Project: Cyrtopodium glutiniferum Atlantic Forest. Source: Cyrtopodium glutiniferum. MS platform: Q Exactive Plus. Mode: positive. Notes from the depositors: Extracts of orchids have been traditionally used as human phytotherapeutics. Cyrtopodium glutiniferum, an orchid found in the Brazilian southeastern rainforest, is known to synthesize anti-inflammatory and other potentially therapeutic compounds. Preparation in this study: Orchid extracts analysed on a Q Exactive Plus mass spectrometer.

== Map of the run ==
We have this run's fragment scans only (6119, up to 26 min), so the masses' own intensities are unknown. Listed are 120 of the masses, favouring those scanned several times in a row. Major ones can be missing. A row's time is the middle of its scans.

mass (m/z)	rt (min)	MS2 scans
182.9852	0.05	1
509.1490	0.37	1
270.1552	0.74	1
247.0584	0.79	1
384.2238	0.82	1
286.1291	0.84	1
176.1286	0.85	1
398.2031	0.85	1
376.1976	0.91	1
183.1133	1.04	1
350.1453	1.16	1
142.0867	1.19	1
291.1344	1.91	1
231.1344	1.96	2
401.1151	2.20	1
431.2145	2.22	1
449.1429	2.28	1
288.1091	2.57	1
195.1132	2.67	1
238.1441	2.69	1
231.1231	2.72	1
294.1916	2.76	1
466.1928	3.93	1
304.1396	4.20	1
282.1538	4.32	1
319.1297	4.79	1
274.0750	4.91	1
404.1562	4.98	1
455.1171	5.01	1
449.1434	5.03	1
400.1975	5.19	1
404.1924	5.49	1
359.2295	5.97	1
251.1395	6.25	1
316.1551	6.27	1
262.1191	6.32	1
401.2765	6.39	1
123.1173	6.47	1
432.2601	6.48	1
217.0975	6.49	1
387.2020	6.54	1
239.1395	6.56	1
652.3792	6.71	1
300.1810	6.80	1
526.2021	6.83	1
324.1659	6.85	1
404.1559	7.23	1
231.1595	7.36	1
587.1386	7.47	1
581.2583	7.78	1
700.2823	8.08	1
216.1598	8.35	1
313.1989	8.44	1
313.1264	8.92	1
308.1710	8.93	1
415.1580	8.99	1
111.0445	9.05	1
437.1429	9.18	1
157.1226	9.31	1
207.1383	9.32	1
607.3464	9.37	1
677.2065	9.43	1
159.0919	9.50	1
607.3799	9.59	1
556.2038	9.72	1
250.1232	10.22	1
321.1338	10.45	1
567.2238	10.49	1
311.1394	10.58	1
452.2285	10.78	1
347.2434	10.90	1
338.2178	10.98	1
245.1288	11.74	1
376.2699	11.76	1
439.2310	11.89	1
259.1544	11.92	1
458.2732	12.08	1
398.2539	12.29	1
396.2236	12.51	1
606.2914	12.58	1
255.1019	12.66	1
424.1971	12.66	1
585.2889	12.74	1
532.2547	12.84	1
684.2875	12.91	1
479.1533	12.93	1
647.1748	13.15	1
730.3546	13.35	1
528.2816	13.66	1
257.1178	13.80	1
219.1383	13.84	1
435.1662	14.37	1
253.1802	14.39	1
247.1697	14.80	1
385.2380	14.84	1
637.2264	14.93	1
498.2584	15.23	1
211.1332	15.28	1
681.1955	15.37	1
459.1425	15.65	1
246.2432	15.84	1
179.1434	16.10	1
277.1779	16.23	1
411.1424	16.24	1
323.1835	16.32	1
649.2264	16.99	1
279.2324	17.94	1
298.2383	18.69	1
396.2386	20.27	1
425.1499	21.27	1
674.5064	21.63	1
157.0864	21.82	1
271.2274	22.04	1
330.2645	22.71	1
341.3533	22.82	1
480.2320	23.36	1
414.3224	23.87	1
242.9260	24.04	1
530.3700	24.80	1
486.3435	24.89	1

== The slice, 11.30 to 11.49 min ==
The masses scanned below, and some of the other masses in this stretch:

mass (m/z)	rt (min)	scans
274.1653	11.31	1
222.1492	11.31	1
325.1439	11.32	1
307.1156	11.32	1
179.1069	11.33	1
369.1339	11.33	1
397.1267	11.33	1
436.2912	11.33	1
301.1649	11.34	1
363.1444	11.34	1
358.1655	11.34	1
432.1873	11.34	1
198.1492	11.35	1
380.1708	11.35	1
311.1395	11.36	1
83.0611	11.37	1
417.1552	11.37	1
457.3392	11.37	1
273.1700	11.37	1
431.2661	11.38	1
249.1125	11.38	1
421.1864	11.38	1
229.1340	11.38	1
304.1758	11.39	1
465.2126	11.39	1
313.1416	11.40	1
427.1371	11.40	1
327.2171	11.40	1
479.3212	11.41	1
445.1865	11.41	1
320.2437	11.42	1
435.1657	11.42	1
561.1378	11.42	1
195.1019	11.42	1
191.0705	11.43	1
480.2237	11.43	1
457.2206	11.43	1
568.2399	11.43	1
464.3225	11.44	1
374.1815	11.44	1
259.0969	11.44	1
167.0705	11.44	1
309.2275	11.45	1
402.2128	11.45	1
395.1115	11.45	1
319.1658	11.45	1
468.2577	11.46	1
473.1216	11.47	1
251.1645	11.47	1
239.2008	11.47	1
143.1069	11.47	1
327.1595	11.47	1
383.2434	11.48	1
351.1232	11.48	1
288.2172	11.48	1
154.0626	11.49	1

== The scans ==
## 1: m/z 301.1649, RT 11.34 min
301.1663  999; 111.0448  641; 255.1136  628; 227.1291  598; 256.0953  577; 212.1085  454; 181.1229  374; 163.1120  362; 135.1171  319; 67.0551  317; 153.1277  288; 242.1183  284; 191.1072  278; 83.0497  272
Low-mass fragments fit 111.0448 C6H7O2+, 83.0497 C5H7O+, 67.0551 C5H7+.

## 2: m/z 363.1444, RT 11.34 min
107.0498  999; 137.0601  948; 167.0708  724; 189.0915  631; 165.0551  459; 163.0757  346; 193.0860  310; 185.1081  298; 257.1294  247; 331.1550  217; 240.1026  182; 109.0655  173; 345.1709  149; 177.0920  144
Ion C19H23O7+, likely [M+H]+ of C19H22O7; structure open. (p = 0.93).
Peaks:
- 189.0915 = C12H13O2+
- 177.0920 = C11H13O2+
- 167.0708 = C9H11O3+
- 165.0551 = C9H9O3+
- 163.0757 = C10H11O2+
- 137.0601 = C8H9O2+
- 109.0655 = C7H9O+
- 107.0498 = C7H7O+

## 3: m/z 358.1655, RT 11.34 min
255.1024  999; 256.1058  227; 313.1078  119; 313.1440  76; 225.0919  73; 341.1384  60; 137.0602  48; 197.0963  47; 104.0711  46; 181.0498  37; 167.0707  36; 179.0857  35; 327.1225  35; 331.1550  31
Tentative composition C20H24NO5+. (p = 0.75).
Peaks:
- 313.1078 = C18H17O5+ (C2H7N lost)
- 255.1024 = C16H15O3+
- 225.0919 = C15H13O2+
- 197.0963 = C14H13O+
- 137.0602 = C8H9O2+

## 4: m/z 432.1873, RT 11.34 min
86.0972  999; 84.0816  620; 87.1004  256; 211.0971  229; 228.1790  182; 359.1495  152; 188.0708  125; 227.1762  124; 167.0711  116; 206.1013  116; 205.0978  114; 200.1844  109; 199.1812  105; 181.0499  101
Composition C19H30NO10+; not identified further. (p = 0.96).
Peaks:
- 211.0971 = C11H15O4+
- 188.0708 = C11H10NO2+
- 181.0499 = C9H9O4+
- 167.0711 = C9H11O3+

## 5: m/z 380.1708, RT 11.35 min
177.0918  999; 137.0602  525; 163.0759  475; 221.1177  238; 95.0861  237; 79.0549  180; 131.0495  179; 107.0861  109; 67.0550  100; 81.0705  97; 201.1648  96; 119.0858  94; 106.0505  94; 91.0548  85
Appears at about the same time as scan 2, and together they fit one molecule, C19H22O7, as [M+H]+ there and [M+NH4]+ here. That would make the ion C19H26NO7+.
Peaks:
- 221.1177 = C13H17O3+
- 201.1648 = C15H21+
- 177.0918 = C11H13O2+
- 163.0759 = C10H11O2+
- 137.0602 = C8H9O2+
- 131.0495 = C9H7O+
- 119.0858 = C9H11+
- 107.0861 = C8H11+
- 95.0861 = C7H11+
- 91.0548 = C7H7+
- 81.0705 = C6H9+
- 79.0549 = C6H7+
- 67.0550 = C5H7+

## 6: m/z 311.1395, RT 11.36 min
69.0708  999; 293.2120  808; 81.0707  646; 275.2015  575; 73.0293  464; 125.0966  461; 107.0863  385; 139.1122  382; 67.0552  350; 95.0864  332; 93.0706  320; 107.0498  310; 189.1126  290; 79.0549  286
Low-mass fragments fit 139.1122 C9H15O+, 125.0966 C8H13O+, 107.0863 C8H11+, 107.0498 C7H7O+, 95.0864 C7H11+, 93.0706 C7H9+, 81.0707 C6H9+, 79.0549 C6H7+, 73.0293 C3H5O2+, 69.0708 C5H9+.

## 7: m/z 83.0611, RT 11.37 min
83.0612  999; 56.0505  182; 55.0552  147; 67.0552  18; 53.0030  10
Tentative composition C4H7N2+. (p = 0.83).
Possible structures for C4H6N2 [M+H]+ (probability):
- Fomepizole, Cc1cn[nH]c1, p=9%
- 4-methylimidazole, Cc1cnc[nH]1, p=7%
- 1-Methylimidazole, Cn1ccnc1, p=5%
- 2-Methylimidazole, Cc1ncc[nH]1, p=4%
- none of these, p=75%
Peaks:
- 83.0612 = C4H7N2+ (precursor)
- 56.0505 = C3H6N+ (HCN lost)

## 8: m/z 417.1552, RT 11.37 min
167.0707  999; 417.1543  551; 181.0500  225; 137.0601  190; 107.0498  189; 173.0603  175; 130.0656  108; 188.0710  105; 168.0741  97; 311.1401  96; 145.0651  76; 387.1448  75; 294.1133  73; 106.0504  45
Ion C22H25O8+, likely [M+H]+ of C22H24O8; structure open. (p = 0.83).
Peaks:
- 417.1543 = C22H25O8+ (precursor)
- 387.1448 = C21H23O7+ (CH2O lost)
- 181.0500 = C9H9O4+
- 173.0603 = C11H9O2+
- 167.0707 = C9H11O3+
- 145.0651 = C10H9O+
- 137.0601 = C8H9O2+
- 107.0498 = C7H7O+

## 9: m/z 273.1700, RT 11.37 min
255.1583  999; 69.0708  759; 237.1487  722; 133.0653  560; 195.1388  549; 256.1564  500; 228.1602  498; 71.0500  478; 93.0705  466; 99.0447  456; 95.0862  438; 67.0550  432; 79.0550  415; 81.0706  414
Ion C14H25O5+, likely [M+H]+ of C14H24O5; structure open. (p = 0.85).
Peaks:
- 195.1388 = C12H19O2+ (C2H6O3 lost)
- 133.0653 = C9H9O+
- 99.0447 = C5H7O2+
- 95.0862 = C7H11+
- 93.0705 = C7H9+
- 81.0706 = C6H9+
- 79.0550 = C6H7+
- 71.0500 = C4H7O+
- 69.0708 = C5H9+
- 67.0550 = C5H7+

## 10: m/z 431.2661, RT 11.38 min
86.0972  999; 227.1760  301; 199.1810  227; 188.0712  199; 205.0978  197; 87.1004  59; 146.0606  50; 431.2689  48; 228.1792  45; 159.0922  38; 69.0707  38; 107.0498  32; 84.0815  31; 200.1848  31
Ion C23H35N4O4+, likely [M+H]+ of C23H34N4O4; structure open. (p = 0.99). Class: Polypeptides.
Possible structures for C23H34N4O4 [M+H]+ (probability):
- CC(C)CC(N)C(=O)NC(CC(C)C)C(=O)NC(Cc1c[nH]c2ccccc12)C(=O)O, p=17%
- CCC(C)C(N)C(=O)NC(CC(C)C)C(=O)NC(Cc1c[nH]c2ccccc12)C(=O)O, p=12%
- CCC(C)C(NC(=O)C(N)CC(C)C)C(=O)NC(Cc1c[nH]c2ccccc12)C(=O)O, p=10%
- CCC(C)C(N)C(=O)NC(C(=O)NC(Cc1c[nH]c2ccccc12)C(=O)O)C(C)CC, p=8%
- none of these, p=53%
Peaks:
- 431.2689 = C23H35N4O4+ (precursor)
- 227.1760 = C12H23N2O2+
- 205.0978 = C11H13N2O2+
- 199.1810 = C11H23N2O+
- 188.0712 = C11H10NO2+
- 146.0606 = C9H8NO+
- 86.0972 = C5H12N+

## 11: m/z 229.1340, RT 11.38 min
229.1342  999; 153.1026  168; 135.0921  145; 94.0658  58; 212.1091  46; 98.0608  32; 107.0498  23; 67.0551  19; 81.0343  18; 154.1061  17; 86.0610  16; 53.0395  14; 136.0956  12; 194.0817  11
Tentatively Bacillipyrazine A, Cc1nc(C)c(Cc2ccc(O)cc2)nc1C (C14H16N2O, [M+H]+). (p = 0.67).
Possible structures for C14H16N2O [M+H]+ (probability):
- Bacillipyrazine A, Cc1nc(C)c(Cc2ccc(O)cc2)nc1C, p=67%
- none of these, p=33%
Peaks:
- 229.1342 = C14H17N2O+ (precursor)
- 212.1091 = C14H14NO+ (NH3 lost)
- 153.1026 = C8H13N2O+ (C6H4 lost)
- 135.0921 = C8H11N2+ (C6H6O lost)
- 107.0498 = C7H7O+
- 98.0608 = C5H8NO+
- 94.0658 = C6H8N+
- 86.0610 = C4H8NO+
- 81.0343 = C5H5O+
- 67.0551 = C5H7+
- 53.0395 = C4H5+

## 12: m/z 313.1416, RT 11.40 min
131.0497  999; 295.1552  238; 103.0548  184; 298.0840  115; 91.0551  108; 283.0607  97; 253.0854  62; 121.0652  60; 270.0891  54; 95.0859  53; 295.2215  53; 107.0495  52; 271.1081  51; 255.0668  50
Ion C17H22NaO4+, likely [M+Na]+ of C17H22O4; structure open. (p = 0.75).
Peaks:
- 253.0854 = C14H14NaO3+ (C3H8O lost)
- 131.0497 = C9H7O+
- 121.0652 = C8H9O+
- 107.0495 = C7H7O+
- 103.0548 = C8H7+
- 95.0859 = C7H11+
- 91.0551 = C7H7+

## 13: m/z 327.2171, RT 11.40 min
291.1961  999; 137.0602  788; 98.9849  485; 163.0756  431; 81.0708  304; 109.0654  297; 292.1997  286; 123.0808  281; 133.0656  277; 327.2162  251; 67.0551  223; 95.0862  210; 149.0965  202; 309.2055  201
Ion C18H31O5+, likely [M+H]+ of C18H30O5; structure open. (p = 0.89).
Peaks:
- 327.2162 = C18H31O5+ (precursor)
- 163.0756 = C10H11O2+
- 149.0965 = C10H13O+
- 137.0602 = C8H9O2+
- 133.0656 = C9H9O+
- 123.0808 = C8H11O+
- 109.0654 = C7H9O+
- 95.0862 = C7H11+
- 81.0708 = C6H9+
- 67.0551 = C5H7+

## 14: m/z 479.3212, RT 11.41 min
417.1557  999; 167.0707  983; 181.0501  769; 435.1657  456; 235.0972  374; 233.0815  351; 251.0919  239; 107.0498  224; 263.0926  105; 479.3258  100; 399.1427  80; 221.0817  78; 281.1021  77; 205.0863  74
Ion C23H44N4NaO5+, likely [M+Na]+ of C23H44N4O5; structure open. This ion alone may not settle the call. (p = 0.91).
Peaks:
- 479.3258 = C23H44N4NaO5+ (precursor)
- 205.0863 = C12H13O3+
- 167.0707 = C9H11O3+
- 107.0498 = C7H7O+

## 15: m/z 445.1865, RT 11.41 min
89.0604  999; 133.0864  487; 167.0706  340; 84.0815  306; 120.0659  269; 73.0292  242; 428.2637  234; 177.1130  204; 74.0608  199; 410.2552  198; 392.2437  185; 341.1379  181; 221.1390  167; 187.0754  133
Low-mass fragments fit 133.0864 C6H13O3+, 120.0659 C4H10NO3+, 89.0604 C4H9O2+, 84.0815 C5H10N+, 74.0608 C3H8NO+, 73.0292 C3H5O2+. Often a marker: 133.0864 (polyethylene glycol unit), 89.0604 (polyethylene glycol unit), 84.0815 (lysine or pipecolate immonium); isomers are possible.

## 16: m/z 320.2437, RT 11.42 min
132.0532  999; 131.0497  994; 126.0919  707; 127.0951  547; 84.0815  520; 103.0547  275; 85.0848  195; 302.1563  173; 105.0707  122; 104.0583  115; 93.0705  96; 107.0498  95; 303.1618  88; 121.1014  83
Tentative composition C16H34NO5+. This ion alone may not settle the call. (p = 0.67).
Peaks:
- 131.0497 = C9H7O+
- 121.1014 = C9H13+
- 107.0498 = C7H7O+
- 105.0707 = C8H9+
- 103.0547 = C8H7+
- 93.0705 = C7H9+

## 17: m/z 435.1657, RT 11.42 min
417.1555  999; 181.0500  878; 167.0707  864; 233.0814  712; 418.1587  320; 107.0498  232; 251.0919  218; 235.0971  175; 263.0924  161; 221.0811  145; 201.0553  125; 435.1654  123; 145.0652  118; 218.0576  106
Tentatively Ciwujiatone, COc1cc(C(=O)C2COC(c3cc(OC)c(O)c(OC)c3)C2CO)cc(OC)c1O or a related isomer (C22H26O9, [M+H]+). (p = 0.52). Class: Furanoid lignans.
Possible structures for C22H26O9 [M+H]+ (probability):
- Ciwujiatone, COc1cc(C(=O)C2COC(c3cc(OC)c(O)c(OC)c3)C2CO)cc(OC)c1O, p=44%
- COc1cc(C2OCC3C2COC3(O)c2cc(OC)c(O)c(OC)c2)cc(OC)c1O (in silico), p=3%
- none of these, p=53%
Peaks:
- 435.1654 = C22H27O9+ (precursor)
- 417.1555 = C22H25O8+ (H2O lost)
- 263.0924 = C14H15O5+
- 251.0919 = C13H15O5+
- 235.0971 = C13H15O4+
- 233.0814 = C13H13O4+
- 218.0576 = C12H10O4+•
- 201.0553 = C12H9O3+
- 181.0500 = C9H9O4+
- 167.0707 = C9H11O3+
- 145.0652 = C10H9O+
- 107.0498 = C7H7O+

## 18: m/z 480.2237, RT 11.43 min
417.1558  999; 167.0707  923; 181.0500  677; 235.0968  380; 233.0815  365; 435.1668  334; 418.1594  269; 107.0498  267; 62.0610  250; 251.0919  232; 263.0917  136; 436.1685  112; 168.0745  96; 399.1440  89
Tentative composition C24H34NO9+. (p = 0.87).
Peaks:
- 435.1668 = C22H27O9+ (C2H7N lost)
- 417.1558 = C22H25O8+
- 251.0919 = C13H15O5+
- 235.0968 = C13H15O4+
- 233.0815 = C13H13O4+
- 181.0500 = C9H9O4+
- 167.0707 = C9H11O3+
- 107.0498 = C7H7O+

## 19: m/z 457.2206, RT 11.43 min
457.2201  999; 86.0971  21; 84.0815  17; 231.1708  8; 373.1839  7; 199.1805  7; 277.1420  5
Low-mass fragments fit 86.0971 C5H12N+, 84.0815 C5H10N+. Often a marker: 86.0971 (leucine or isoleucine immonium), 84.0815 (lysine or pipecolate immonium); isomers are possible.

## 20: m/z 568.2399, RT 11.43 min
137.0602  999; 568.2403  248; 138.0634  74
Tentative composition C27H38NO12+. (p = 0.71).
Peaks:
- 568.2403 = C27H38NO12+ (precursor)
- 137.0602 = C8H9O2+

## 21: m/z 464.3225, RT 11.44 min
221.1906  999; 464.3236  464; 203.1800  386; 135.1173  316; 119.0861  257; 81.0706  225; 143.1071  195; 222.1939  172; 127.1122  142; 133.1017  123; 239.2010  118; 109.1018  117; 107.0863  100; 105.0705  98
Ion C23H46NO8+, likely [M+NH4]+ of C23H42O8; structure open. (p = 0.96).
Peaks:
- 464.3236 = C23H46NO8+ (precursor)
- 239.2010 = C15H27O2+
- 221.1906 = C15H25O+
- 203.1800 = C15H23+
- 143.1071 = C8H15O2+
- 135.1173 = C10H15+
- 133.1017 = C10H13+
- 127.1122 = C8H15O+
- 119.0861 = C9H11+
- 109.1018 = C8H13+
- 107.0863 = C8H11+
- 105.0705 = C8H9+
- 81.0706 = C6H9+

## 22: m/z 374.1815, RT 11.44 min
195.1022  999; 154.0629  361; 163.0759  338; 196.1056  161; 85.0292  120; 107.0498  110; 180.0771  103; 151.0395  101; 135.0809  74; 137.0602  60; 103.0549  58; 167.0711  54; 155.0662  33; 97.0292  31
Ion C17H28NO8+, likely [M+NH4]+ of C17H24O8; structure open. (p = 0.99). Class: Organooxygen compounds.
Peaks:
- 195.1022 = C11H15O3+
- 167.0711 = C9H11O3+
- 163.0759 = C10H11O2+
- 154.0629 = C8H10O3+•
- 151.0395 = C8H7O3+
- 137.0602 = C8H9O2+
- 135.0809 = C9H11O+
- 107.0498 = C7H7O+
- 103.0549 = C8H7+
- 85.0292 = C4H5O2+

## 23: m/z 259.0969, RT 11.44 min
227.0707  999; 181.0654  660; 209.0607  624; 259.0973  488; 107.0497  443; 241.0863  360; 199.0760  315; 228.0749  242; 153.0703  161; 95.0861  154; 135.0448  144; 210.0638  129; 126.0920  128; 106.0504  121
Ion C15H15O4+, likely [M+H]+ of C15H14O4; structure open. (p = 0.91).
Peaks:
- 259.0973 = C15H15O4+ (precursor)
- 241.0863 = C15H13O3+ (H2O lost)
- 227.0707 = C14H11O3+ (CH4O lost)
- 209.0607 = C14H9O2+
- 199.0760 = C13H11O2+ (C2H4O2 lost)
- 181.0654 = C13H9O+ (C2H6O3 lost)
- 153.0703 = C12H9+
- 135.0448 = C8H7O2+
- 107.0497 = C7H7O+
- 95.0861 = C7H11+

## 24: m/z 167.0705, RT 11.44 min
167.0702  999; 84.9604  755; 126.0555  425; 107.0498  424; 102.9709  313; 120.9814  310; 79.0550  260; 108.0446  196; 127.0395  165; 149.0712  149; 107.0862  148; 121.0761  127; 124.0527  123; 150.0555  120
Tentative composition C9H11O3+. May be an in-source fragment. Much of the strong signal is not assigned to this ion.

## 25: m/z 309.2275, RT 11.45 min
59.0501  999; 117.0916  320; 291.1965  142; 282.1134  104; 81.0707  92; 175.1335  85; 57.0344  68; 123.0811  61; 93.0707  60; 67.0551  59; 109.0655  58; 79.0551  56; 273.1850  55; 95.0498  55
Ion C15H33O6+, likely [M+H]+ of C15H32O6; structure open. (p = 0.99). Class: Organooxygen compounds.
Possible structures for C15H32O6 [M+H]+ (probability):
- PPG (5), CC(O)COC(C)COC(C)COC(C)COC(C)CO, p=27%
- none of these, p=73%
Peaks:
- 175.1335 = C9H19O3+
- 123.0811 = C8H11O+
- 117.0916 = C6H13O2+
- 109.0655 = C7H9O+
- 95.0498 = C6H7O+
- 93.0707 = C7H9+
- 81.0707 = C6H9+
- 79.0551 = C6H7+
- 67.0551 = C5H7+
- 59.0501 = C3H7O+
- 57.0344 = C3H5O+

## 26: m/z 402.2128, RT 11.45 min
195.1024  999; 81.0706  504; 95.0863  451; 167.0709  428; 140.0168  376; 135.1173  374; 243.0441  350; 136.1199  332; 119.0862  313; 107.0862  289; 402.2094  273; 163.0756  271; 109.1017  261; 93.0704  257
Tentatively Artesunate, CC1CCC2C(C)C(OC(=O)CCC(=O)O)OC3OC4(C)CCC1C32OO4 (C19H28O8, [M+NH4]+). (p = 0.57).
Possible structures for C19H28O8 [M+NH4]+ (probability):
- Artesunate, CC1CCC2C(C)C(OC(=O)CCC(=O)O)OC3OC4(C)CCC1C32OO4, p=57%
- CC1CCC2C(C)C(C(=O)OCCC(=O)O)OC3OC4(C)CCC1C32OO4, p=19%
- CC1C(OC(=O)CCC(=O)O)OC2OC3(C)CCC4(OO3)C(C)CCC1C24, p=4%
- none of these, p=20%
Peaks:
- 195.1024 = C11H15O3+
- 167.0709 = C9H11O3+
- 163.0756 = C10H11O2+
- 135.1173 = C10H15+
- 119.0862 = C9H11+
- 109.1017 = C8H13+
- 107.0862 = C8H11+
- 95.0863 = C7H11+
- 93.0704 = C7H9+
- 81.0706 = C6H9+

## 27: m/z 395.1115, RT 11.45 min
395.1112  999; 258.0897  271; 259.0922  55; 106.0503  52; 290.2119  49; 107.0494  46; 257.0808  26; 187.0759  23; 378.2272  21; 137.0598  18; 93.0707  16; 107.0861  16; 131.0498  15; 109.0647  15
Appears at about the same time as scan 22, and together they fit one molecule, C17H24O8, as [M+NH4]+ there and [M+K]+ here. That would make the ion C17H24KO8+.
Peaks:
- 395.1112 = C17H24KO8+ (precursor)
- 258.0897 = C15H14O4+•
- 257.0808 = C10H18KO5+
- 187.0759 = C12H11O2+
- 137.0598 = C8H9O2+
- 131.0498 = C9H7O+
- 109.0647 = C7H9O+
- 107.0861 = C8H11+
- 107.0494 = C7H7O+
- 93.0707 = C7H9+

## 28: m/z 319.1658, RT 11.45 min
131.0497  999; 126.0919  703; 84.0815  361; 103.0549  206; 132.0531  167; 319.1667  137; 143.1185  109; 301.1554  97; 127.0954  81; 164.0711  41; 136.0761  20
Ion C17H23N2O4+, likely [M+H]+ of C17H22N2O4; structure open. (p = 0.87).
Possible structures for C17H22N2O4 [M+H]+ (probability):
- CC(=O)NCCCCC(NC(=O)C=Cc1ccccc1)C(=O)O (in silico), p=11%
- CC(=O)NC(CCCCNC(=O)C=Cc1ccccc1)C(=O)O (in silico), p=8%
- none of these, p=81%
Peaks:
- 319.1667 = C17H23N2O4+ (precursor)
- 301.1554 = C17H21N2O3+ (H2O lost)
- 164.0711 = C9H10NO2+
- 143.1185 = C7H15N2O+
- 131.0497 = C9H7O+
- 126.0919 = C7H12NO+
- 103.0549 = C8H7+
- 84.0815 = C5H10N+

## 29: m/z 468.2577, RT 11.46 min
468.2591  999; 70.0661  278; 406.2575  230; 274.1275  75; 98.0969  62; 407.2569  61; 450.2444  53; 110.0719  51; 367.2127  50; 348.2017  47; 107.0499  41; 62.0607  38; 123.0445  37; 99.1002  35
Low-mass fragments fit 123.0445 C7H7O2+, 110.0719 C5H8N3+, 107.0499 C7H7O+, 98.0969 C6H12N+, 62.0607 C2H8NO+. Often a marker: 110.0719 (histidine immonium); isomers are possible.

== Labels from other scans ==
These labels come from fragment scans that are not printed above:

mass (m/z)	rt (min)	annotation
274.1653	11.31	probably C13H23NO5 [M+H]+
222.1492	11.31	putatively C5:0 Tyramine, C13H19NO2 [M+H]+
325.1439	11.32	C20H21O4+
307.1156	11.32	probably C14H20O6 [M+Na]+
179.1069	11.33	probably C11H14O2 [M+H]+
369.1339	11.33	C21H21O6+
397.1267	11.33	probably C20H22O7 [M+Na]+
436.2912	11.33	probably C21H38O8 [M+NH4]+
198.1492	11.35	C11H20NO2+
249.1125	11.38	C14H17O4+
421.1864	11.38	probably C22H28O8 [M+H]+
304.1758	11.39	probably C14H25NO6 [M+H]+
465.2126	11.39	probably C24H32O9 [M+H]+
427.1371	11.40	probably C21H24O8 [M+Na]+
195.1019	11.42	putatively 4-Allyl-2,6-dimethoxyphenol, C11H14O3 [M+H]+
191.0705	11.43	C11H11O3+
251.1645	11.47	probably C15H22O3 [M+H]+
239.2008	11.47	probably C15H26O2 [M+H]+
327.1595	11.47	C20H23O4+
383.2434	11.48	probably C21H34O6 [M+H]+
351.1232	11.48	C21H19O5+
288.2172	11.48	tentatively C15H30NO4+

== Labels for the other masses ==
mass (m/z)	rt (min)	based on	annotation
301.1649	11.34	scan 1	no label
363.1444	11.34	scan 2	probably C19H22O7 [M+H]+
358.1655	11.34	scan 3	tentatively C20H24NO5+
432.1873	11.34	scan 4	C19H30NO10+
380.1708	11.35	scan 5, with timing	probably [M+NH4]+ of the molecule that gives 363.1444 (C19H22O7)
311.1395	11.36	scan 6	no label
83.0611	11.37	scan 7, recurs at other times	tentatively C4H7N2+ (perhaps background, or a peak's tail)
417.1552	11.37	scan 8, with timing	probably [M+H-H2O]+ of the molecule that gives 435.1657 (tentatively Ciwujiatone or an isomer)
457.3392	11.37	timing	probably [M+H]+ of the molecule that gives 479.3212 (C23H44N4O5)
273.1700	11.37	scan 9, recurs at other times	probably C14H24O5 [M+H]+ (perhaps background, or a peak's tail)
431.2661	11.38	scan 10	probably C23H34N4O4 [M+H]+
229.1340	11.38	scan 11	tentatively Bacillipyrazine A, C14H16N2O [M+H]+
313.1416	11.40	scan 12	probably C17H22O4 [M+Na]+
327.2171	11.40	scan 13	probably C18H30O5 [M+H]+
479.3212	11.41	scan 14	probably C23H44N4O5 [M+Na]+
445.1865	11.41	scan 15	no label
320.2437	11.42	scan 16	tentatively C16H34NO5+
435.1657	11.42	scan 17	tentatively Ciwujiatone or an isomer, C22H26O9 [M+H]+
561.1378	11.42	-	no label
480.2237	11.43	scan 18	tentatively C24H34NO9+
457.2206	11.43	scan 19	no label
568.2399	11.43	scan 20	tentatively C27H38NO12+
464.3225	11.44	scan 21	probably C23H42O8 [M+NH4]+
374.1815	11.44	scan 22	probably C17H24O8 [M+NH4]+
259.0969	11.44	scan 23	probably C15H14O4 [M+H]+
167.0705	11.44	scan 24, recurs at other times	tentatively C9H11O3+ (the spectrum may be mixed) (perhaps background, or a peak's tail)
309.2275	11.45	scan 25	probably C15H32O6 [M+H]+
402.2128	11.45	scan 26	tentatively Artesunate, C19H28O8 [M+NH4]+
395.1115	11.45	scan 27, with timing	probably [M+K]+ of the molecule that gives 374.1815 (C17H24O8)
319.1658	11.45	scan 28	probably C17H22N2O4 [M+H]+
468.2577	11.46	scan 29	no label
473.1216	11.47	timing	probably [M+K]+ of the molecule that gives 435.1657 (tentatively Ciwujiatone or an isomer)
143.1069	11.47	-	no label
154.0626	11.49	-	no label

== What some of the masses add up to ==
- At 11.34 min, 2 masses probably come from one molecule, C19H22O7: 363.1444 [M+H]+ and 380.1708 [M+NH4]+.
- At 11.41 min, 2 masses probably come from one molecule, C23H44N4O5: 479.3212 [M+Na]+ and 457.3392 [M+H]+.
- At 11.42 min, 3 masses probably come from one molecule, tentatively Ciwujiatone or an isomer (C22H26O9): 435.1657 [M+H]+, 473.1216 [M+K]+ and 417.1552 [M+H-H2O]+.
- At 11.44 min, 2 masses probably come from one molecule, C17H24O8: 374.1815 [M+NH4]+ and 395.1115 [M+K]+.